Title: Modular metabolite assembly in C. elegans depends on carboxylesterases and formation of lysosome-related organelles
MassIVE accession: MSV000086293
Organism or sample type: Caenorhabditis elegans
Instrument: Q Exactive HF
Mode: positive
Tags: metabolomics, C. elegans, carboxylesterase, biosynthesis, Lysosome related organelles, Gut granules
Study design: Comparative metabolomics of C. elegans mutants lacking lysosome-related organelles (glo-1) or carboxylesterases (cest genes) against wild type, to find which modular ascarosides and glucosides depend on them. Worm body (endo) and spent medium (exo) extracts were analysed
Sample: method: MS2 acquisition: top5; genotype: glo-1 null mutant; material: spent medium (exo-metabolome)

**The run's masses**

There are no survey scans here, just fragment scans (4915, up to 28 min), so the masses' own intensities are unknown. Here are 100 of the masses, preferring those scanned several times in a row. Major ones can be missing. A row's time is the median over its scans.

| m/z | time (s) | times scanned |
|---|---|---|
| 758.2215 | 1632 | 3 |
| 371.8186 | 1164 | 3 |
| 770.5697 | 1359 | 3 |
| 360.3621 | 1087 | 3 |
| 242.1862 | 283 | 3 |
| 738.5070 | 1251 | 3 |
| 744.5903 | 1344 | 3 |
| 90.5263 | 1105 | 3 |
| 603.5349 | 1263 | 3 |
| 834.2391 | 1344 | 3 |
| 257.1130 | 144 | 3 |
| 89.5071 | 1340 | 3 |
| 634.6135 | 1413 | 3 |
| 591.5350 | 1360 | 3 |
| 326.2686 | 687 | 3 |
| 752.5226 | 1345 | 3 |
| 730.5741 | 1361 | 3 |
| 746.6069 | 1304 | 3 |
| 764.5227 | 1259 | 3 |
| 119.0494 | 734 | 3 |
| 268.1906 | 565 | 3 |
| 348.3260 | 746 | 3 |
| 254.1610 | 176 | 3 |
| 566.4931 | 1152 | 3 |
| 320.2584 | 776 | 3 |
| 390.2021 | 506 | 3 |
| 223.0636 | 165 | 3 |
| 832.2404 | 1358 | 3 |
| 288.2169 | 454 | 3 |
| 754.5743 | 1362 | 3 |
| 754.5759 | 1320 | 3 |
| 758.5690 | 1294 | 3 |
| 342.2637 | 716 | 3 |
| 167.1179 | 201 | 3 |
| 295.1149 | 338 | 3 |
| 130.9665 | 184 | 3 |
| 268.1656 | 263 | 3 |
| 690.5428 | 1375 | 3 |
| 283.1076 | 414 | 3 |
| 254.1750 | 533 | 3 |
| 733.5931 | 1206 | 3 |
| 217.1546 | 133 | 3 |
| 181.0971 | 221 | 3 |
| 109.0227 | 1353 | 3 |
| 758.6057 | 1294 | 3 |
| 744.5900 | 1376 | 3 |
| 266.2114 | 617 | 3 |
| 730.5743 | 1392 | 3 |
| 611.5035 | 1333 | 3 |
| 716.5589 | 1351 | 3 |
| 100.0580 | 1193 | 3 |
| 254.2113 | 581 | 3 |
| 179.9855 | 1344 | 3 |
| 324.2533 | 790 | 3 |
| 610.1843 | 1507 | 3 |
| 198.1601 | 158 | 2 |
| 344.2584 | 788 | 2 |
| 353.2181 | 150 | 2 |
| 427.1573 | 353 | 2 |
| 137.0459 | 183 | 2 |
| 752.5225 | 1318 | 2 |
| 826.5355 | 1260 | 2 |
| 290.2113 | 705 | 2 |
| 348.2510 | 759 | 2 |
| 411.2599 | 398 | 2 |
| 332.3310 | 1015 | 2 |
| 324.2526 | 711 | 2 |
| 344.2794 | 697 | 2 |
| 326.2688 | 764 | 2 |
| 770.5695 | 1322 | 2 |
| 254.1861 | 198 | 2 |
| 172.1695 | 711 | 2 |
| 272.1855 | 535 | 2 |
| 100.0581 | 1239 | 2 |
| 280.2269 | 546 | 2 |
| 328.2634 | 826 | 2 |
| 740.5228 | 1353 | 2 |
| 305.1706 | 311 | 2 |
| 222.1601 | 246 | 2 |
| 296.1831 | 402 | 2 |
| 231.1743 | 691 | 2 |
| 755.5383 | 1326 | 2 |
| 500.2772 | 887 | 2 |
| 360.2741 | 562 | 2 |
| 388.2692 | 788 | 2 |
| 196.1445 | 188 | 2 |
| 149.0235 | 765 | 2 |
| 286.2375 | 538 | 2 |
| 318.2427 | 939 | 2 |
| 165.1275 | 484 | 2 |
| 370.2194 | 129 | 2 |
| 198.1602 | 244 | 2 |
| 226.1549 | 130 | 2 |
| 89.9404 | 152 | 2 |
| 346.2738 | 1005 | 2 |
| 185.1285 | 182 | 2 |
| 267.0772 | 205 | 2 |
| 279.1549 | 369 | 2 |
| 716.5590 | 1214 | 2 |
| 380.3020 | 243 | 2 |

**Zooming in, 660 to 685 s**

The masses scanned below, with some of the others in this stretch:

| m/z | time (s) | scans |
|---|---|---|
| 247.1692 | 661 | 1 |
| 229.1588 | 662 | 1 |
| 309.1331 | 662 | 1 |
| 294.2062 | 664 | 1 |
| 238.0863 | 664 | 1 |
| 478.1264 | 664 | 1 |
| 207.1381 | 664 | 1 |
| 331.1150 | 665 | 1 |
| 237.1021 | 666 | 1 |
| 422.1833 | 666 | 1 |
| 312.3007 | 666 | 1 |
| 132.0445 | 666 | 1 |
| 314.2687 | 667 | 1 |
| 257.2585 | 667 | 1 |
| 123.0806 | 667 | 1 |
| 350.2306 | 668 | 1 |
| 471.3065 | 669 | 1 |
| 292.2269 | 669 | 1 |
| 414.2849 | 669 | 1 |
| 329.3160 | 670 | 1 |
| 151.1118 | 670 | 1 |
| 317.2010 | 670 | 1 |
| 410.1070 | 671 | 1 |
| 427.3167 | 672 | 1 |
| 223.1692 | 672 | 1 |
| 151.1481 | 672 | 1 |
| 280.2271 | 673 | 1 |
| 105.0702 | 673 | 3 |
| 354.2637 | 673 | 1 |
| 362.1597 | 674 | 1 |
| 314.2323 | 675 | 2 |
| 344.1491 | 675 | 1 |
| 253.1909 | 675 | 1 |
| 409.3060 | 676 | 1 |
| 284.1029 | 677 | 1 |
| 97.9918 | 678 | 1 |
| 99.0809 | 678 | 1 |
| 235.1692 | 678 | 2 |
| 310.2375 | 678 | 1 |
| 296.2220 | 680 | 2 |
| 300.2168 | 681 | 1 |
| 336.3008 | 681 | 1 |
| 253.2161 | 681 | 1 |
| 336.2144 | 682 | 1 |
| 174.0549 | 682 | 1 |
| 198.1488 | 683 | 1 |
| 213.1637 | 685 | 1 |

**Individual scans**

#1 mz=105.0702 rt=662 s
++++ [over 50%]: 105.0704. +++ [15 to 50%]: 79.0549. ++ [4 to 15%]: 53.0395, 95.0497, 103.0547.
The ion is C8H9+.
Assigned peaks: m/z 53.0395 C4H5+ | m/z 79.0549 C6H7+ | m/z 105.0704 C8H9+ (precursor)

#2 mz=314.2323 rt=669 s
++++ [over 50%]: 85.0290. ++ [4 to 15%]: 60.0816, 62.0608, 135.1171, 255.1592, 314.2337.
Level 3: CAR 10:1 | C17H31NO4 | [M+H]+.
Assigned peaks: m/z 60.0816 C3H10N+ | m/z 62.0608 C2H8NO+ | m/z 85.0290 C4H5O2+ | m/z 135.1171 C10H15+ | m/z 255.1592 C14H23O4+ | m/z 314.2337 C17H32NO4+ (precursor)

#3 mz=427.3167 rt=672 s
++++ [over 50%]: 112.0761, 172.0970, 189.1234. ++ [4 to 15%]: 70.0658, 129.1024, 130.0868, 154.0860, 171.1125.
Best ion formula, uncertain: C23H43N2O5+.
Assigned peaks: m/z 70.0658 C4H8N+ | m/z 112.0761 C6H10NO+ | m/z 129.1024 C6H13N2O+ | m/z 130.0868 C6H12NO2+ | m/z 154.0860 C8H12NO2+ | m/z 171.1125 C8H15N2O2+ | m/z 172.0970 C8H14NO3+ | m/z 189.1234 C8H17N2O3+

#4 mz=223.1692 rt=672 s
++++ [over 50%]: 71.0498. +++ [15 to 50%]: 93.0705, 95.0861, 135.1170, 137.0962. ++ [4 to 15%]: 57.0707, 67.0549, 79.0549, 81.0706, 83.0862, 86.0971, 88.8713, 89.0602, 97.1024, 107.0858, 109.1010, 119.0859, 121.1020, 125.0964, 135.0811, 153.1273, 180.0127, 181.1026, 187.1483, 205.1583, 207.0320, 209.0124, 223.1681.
The ion is C14H23O2+.
Assigned peaks: m/z 57.0707 C4H9+ | m/z 67.0549 C5H7+ | m/z 71.0498 C4H7O+ | m/z 79.0549 C6H7+ | m/z 81.0706 C6H9+ | m/z 83.0862 C6H11+ | m/z 93.0705 C7H9+ | m/z 95.0861 C7H11+ | m/z 97.1024 C7H13+ | m/z 107.0858 C8H11+ | m/z 109.1010 C8H13+ | m/z 119.0859 C9H11+ | m/z 121.1020 C9H13+ | m/z 125.0964 C8H13O+ | m/z 135.0811 C9H11O+ | m/z 135.1170 C10H15+ | m/z 137.0962 C9H13O+ | m/z 153.1273 C10H17O+ | m/z 187.1483 C14H19+ | m/z 223.1681 C14H23O2+ (precursor)

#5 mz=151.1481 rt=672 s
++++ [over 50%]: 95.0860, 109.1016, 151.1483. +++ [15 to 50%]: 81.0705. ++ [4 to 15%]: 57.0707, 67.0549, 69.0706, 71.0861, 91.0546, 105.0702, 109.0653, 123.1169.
The ion is C11H19+.
Assigned peaks: m/z 57.0707 C4H9+ | m/z 67.0549 C5H7+ | m/z 69.0706 C5H9+ | m/z 71.0861 C5H11+ | m/z 81.0705 C6H9+ | m/z 95.0860 C7H11+ | m/z 109.1016 C8H13+ | m/z 123.1169 C9H15+ | m/z 151.1483 C11H19+ (precursor)

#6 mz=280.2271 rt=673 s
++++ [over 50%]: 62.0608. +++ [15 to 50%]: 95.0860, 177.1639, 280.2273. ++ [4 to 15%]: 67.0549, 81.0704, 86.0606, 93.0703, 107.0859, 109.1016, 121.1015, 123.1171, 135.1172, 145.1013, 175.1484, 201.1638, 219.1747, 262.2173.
N-acylethanolamine; NAE 15:3; C17H29NO2; [M+H]+.
Assigned peaks: m/z 62.0608 C2H8NO+ | m/z 67.0549 C5H7+ | m/z 81.0704 C6H9+ | m/z 86.0606 C4H8NO+ | m/z 93.0703 C7H9+ | m/z 95.0860 C7H11+ | m/z 107.0859 C8H11+ | m/z 109.1016 C8H13+ | m/z 121.1015 C9H13+ | m/z 123.1171 C9H15+ | m/z 135.1172 C10H15+ | m/z 145.1013 C11H13+ | m/z 175.1484 C13H19+ | m/z 177.1639 C13H21+ | m/z 201.1638 C15H21+ | m/z 219.1747 C15H23O+ | m/z 262.2173 C17H28NO+ | m/z 280.2273 C17H30NO2+ (precursor)

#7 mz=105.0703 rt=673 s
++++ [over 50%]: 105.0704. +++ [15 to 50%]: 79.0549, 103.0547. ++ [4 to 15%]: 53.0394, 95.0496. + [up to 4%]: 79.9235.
The ion is C8H9+.
Assigned peaks: m/z 53.0394 C4H5+ | m/z 79.0549 C6H7+ | m/z 105.0704 C8H9+ (precursor)

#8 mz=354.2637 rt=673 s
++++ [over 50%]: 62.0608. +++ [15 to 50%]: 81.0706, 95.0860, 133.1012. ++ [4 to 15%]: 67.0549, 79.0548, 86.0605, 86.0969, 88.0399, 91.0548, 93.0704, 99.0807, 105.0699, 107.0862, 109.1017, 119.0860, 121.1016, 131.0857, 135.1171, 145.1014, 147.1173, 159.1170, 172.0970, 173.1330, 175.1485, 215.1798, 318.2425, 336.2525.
The ion is C20H36NO4+.
Assigned peaks: m/z 62.0608 C2H8NO+ | m/z 67.0549 C5H7+ | m/z 79.0548 C6H7+ | m/z 81.0706 C6H9+ | m/z 86.0605 C4H8NO+ | m/z 86.0969 C5H12N+ | m/z 88.0399 C3H6NO2+ | m/z 91.0548 C7H7+ | m/z 93.0704 C7H9+ | m/z 95.0860 C7H11+ | m/z 99.0807 C6H11O+ | m/z 105.0699 C8H9+ | m/z 107.0862 C8H11+ | m/z 109.1017 C8H13+ | m/z 119.0860 C9H11+ | m/z 121.1016 C9H13+ | m/z 131.0857 C10H11+ | m/z 133.1012 C10H13+ | m/z 135.1171 C10H15+ | m/z 145.1014 C11H13+ | m/z 147.1173 C11H15+ | m/z 159.1170 C12H15+ | m/z 172.0970 C8H14NO3+ | m/z 173.1330 C13H17+ | m/z 175.1485 C13H19+

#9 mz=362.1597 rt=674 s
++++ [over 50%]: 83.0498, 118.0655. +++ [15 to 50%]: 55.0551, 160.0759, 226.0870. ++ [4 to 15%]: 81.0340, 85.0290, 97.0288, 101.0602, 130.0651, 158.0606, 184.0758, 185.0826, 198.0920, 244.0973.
Likely formula C19H23NO6 ([M+H]+, ion C19H24NO6+). Class: Nucleoside and nucleotide analogues.
Assigned peaks: m/z 55.0551 C4H7+ | m/z 81.0340 C5H5O+ | m/z 83.0498 C5H7O+ | m/z 85.0290 C4H5O2+ | m/z 97.0288 C5H5O2+ | m/z 101.0602 C5H9O2+ | m/z 118.0655 C8H8N+ | m/z 130.0651 C9H8N+ | m/z 158.0606 C10H8NO+ | m/z 160.0759 C10H10NO+ | m/z 184.0758 C12H10NO+ | m/z 198.0920 C13H12NO+ | m/z 226.0870 C14H12NO2+ | m/z 244.0973 C14H14NO3+
Chance of each structure for C19H23NO6 [M+H]+: CC=C(C)C(=O)OCC1OC(n2ccc3ccccc32)C(O)C(O)C1O: 0.52 | none of these: 0.48

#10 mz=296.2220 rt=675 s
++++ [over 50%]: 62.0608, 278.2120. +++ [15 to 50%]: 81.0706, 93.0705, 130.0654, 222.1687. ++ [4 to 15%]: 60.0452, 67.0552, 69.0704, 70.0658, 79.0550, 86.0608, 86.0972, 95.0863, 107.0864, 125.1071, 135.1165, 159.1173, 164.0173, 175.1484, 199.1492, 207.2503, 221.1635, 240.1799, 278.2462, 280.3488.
The ion is C17H30NO3+.
Assigned peaks: m/z 60.0452 C2H6NO+ | m/z 62.0608 C2H8NO+ | m/z 67.0552 C5H7+ | m/z 69.0704 C5H9+ | m/z 70.0658 C4H8N+ | m/z 79.0550 C6H7+ | m/z 81.0706 C6H9+ | m/z 86.0608 C4H8NO+ | m/z 86.0972 C5H12N+ | m/z 93.0705 C7H9+ | m/z 95.0863 C7H11+ | m/z 107.0864 C8H11+ | m/z 130.0654 C9H8N+ | m/z 135.1165 C10H15+ | m/z 159.1173 C12H15+ | m/z 175.1484 C13H19+ | m/z 199.1492 C15H19+ | m/z 278.2120 C17H28NO2+

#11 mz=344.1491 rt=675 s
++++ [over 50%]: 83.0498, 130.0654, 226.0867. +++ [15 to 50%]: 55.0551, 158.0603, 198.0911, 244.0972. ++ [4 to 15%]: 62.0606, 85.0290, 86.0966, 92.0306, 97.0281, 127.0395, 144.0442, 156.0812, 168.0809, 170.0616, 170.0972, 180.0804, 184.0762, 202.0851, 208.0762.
Comes out with scan 9, and the two masses fit one molecule, C19H23NO6, as [M+H]+ there and [M+H-H2O]+ here. That would make the ion C19H22NO5+.
Assigned peaks: m/z 55.0551 C4H7+ | m/z 62.0606 C2H8NO+ | m/z 83.0498 C5H7O+ | m/z 85.0290 C4H5O2+ | m/z 86.0966 C5H12N+ | m/z 97.0281 C5H5O2+ | m/z 127.0395 C6H7O3+ | m/z 130.0654 C9H8N+ | m/z 144.0442 C9H6NO+ | m/z 156.0812 C11H10N+ | m/z 158.0603 C10H8NO+ | m/z 168.0809 C12H10N+ | m/z 170.0616 C11H8NO+ | m/z 170.0972 C12H12N+ | m/z 184.0762 C12H10NO+ | m/z 208.0762 C14H10NO+ | m/z 226.0867 C14H12NO2+ | m/z 244.0972 C14H14NO3+

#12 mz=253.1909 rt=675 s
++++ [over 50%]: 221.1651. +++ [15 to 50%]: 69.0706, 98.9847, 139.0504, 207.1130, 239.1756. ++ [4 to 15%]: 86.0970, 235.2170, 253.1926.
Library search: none. No formula scored well. Precursor loses CH4O to 221.1651. Fragments with one fitting formula: 139.0504 C6H7N2O2+, 86.0970 C5H12N+, 69.0706 C5H9+.

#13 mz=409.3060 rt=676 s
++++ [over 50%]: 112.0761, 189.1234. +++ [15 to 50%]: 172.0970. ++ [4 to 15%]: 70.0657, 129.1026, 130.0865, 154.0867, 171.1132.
Best ion formula, uncertain: C23H41N2O4+.
Assigned peaks: m/z 70.0657 C4H8N+ | m/z 112.0761 C6H10NO+ | m/z 129.1026 C6H13N2O+ | m/z 130.0865 C6H12NO2+ | m/z 154.0867 C8H12NO2+ | m/z 171.1132 C8H15N2O2+ | m/z 172.0970 C8H14NO3+ | m/z 189.1234 C8H17N2O3+

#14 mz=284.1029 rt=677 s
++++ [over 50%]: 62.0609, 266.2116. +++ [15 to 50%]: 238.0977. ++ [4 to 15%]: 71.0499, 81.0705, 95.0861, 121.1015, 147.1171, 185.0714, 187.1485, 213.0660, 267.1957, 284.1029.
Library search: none. No formula scored well. Precursor loses CH2O2 to 238.0977. Fragments with one fitting formula: 95.0861 C7H11+.

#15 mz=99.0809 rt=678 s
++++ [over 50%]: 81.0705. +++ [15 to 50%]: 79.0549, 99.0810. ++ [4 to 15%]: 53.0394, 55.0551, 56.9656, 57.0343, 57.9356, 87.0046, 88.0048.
The ion is C6H11O+. May be an in-source fragment.
Assigned peaks: m/z 53.0394 C4H5+ | m/z 55.0551 C4H7+ | m/z 57.0343 C3H5O+ | m/z 81.0705 C6H9+ | m/z 99.0810 C6H11O+ (precursor)

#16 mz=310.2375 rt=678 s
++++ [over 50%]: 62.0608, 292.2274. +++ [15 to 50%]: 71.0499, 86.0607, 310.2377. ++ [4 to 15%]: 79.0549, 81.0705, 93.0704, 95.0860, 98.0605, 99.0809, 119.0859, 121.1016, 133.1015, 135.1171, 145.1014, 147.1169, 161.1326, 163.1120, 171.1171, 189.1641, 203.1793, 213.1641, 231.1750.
The ion is C18H32NO3+.
Assigned peaks: m/z 62.0608 C2H8NO+ | m/z 71.0499 C4H7O+ | m/z 79.0549 C6H7+ | m/z 81.0705 C6H9+ | m/z 86.0607 C4H8NO+ | m/z 93.0704 C7H9+ | m/z 95.0860 C7H11+ | m/z 98.0605 C5H8NO+ | m/z 99.0809 C6H11O+ | m/z 119.0859 C9H11+ | m/z 121.1016 C9H13+ | m/z 133.1015 C10H13+ | m/z 135.1171 C10H15+ | m/z 145.1014 C11H13+ | m/z 147.1169 C11H15+ | m/z 161.1326 C12H17+ | m/z 163.1120 C11H15O+ | m/z 189.1641 C14H21+ | m/z 203.1793 C15H23+ | m/z 213.1641 C16H21+ | m/z 231.1750 C16H23O+ | m/z 292.2274 C18H30NO2+ | m/z 310.2377 C18H32NO3+ (precursor)

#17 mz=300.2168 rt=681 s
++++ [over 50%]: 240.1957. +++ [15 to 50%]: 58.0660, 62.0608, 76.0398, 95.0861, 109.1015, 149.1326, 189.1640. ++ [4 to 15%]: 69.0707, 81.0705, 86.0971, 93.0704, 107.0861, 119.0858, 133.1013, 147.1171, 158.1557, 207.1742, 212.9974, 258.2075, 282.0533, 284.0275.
The ion is C16H30NO4+.
Assigned peaks: m/z 58.0660 C3H8N+ | m/z 62.0608 C2H8NO+ | m/z 69.0707 C5H9+ | m/z 76.0398 C2H6NO2+ | m/z 81.0705 C6H9+ | m/z 86.0971 C5H12N+ | m/z 93.0704 C7H9+ | m/z 95.0861 C7H11+ | m/z 107.0861 C8H11+ | m/z 109.1015 C8H13+ | m/z 119.0858 C9H11+ | m/z 133.1013 C10H13+ | m/z 147.1171 C11H15+ | m/z 149.1326 C11H17+ | m/z 189.1640 C14H21+ | m/z 258.2075 C14H28NO3+

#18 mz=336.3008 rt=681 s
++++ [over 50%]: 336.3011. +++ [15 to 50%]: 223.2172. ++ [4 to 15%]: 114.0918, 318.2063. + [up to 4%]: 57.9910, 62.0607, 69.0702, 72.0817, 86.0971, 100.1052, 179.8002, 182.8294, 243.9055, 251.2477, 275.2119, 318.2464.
Likely formula C20H37N3O ([M+H]+, ion C20H38N3O+).
Assigned peaks: m/z 62.0607 C2H8NO+ | m/z 69.0702 C5H9+ | m/z 72.0817 C4H10N+ | m/z 86.0971 C5H12N+ | m/z 114.0918 C6H12NO+ | m/z 223.2172 C14H27N2+ | m/z 336.3011 C20H38N3O+ (precursor)

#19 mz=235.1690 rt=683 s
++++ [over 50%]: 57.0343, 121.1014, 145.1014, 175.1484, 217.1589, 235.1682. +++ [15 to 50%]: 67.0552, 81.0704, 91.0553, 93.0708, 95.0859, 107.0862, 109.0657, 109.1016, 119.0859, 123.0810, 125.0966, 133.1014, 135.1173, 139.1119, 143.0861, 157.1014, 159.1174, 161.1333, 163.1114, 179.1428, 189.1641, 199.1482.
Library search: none. No formula scored well. Precursor loses H2O to 217.1589, 2 H2O to 199.1482, CH2O2 to 189.1641, C2H4O2 to 175.1484. Fragments with one fitting formula: 161.1333 C12H17+, 159.1174 C12H15+, 145.1014 C11H13+, 139.1119 C9H15O+, 135.1173 C10H15+, 133.1014 C10H13+, 125.0966 C8H13O+, 123.0810 C8H11O+, 121.1014 C9H13+, 119.0859 C9H11+, 109.1016 C8H13+, 109.0657 C7H9O+, 107.0862 C8H11+, 95.0859 C7H11+, 81.0704 C6H9+.

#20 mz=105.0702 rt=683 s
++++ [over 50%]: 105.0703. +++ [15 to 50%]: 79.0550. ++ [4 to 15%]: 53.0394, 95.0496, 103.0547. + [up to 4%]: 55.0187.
The ion is C8H9+.
Assigned peaks: m/z 53.0394 C4H5+ | m/z 79.0550 C6H7+ | m/z 105.0703 C8H9+ (precursor)

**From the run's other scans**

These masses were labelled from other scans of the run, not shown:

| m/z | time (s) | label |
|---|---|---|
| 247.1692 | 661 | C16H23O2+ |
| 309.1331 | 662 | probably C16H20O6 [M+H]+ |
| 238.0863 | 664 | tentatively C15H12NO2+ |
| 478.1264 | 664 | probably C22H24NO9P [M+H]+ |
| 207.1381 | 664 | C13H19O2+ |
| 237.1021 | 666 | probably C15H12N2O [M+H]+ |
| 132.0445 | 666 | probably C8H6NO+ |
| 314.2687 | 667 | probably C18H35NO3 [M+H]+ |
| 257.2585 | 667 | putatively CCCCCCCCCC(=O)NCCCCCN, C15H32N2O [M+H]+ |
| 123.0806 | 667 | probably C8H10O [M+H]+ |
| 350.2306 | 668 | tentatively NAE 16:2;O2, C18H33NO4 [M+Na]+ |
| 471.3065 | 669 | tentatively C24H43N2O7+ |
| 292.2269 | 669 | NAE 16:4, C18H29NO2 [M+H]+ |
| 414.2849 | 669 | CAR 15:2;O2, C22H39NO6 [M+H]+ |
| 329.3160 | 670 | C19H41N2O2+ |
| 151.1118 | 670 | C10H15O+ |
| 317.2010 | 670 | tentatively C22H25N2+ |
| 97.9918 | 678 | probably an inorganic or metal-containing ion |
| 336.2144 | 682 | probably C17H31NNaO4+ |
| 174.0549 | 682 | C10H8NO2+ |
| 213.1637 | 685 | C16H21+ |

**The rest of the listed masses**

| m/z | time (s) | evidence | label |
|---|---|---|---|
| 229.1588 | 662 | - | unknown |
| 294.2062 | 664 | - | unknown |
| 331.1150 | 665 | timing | probably [M+Na]+ of the molecule that gives 309.1331 (C16H20O6) |
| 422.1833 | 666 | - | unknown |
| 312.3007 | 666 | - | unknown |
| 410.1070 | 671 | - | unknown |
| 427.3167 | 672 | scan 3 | tentatively C23H43N2O5+ |
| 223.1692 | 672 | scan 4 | C14H23O2+ |
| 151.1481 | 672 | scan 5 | C11H19+ |
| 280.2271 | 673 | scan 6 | NAE 15:3, C17H29NO2 [M+H]+ |
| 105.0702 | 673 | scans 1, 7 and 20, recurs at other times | C8H9+ (perhaps background, or a peak's tail) |
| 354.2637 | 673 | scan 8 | C20H36NO4+ |
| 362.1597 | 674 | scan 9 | probably C19H23NO6 [M+H]+ |
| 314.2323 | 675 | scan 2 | CAR 10:1, C17H31NO4 [M+H]+ |
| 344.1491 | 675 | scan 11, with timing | probably [M+H-H2O]+ of the molecule that gives 362.1597 (C19H23NO6) |
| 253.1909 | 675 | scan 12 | unknown |
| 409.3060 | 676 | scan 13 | tentatively C23H41N2O4+ |
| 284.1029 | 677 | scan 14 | unknown |
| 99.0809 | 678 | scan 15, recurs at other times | C6H11O+ (perhaps background, or a peak's tail) |
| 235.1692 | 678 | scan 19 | unknown |
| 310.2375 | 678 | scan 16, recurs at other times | C18H32NO3+ (perhaps background, or a peak's tail) |
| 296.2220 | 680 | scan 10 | C17H30NO3+ |
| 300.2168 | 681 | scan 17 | C16H30NO4+ |
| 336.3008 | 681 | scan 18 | probably C20H37N3O [M+H]+ |
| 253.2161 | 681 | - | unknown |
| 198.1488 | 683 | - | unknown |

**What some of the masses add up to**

- At 662 s, 2 masses probably come from one molecule, C16H20O6: 309.1331 [M+H]+ and 331.1150 [M+Na]+.
- At 674 s, 2 masses probably come from one molecule, C19H23NO6: 362.1597 [M+H]+ and 344.1491 [M+H-H2O]+.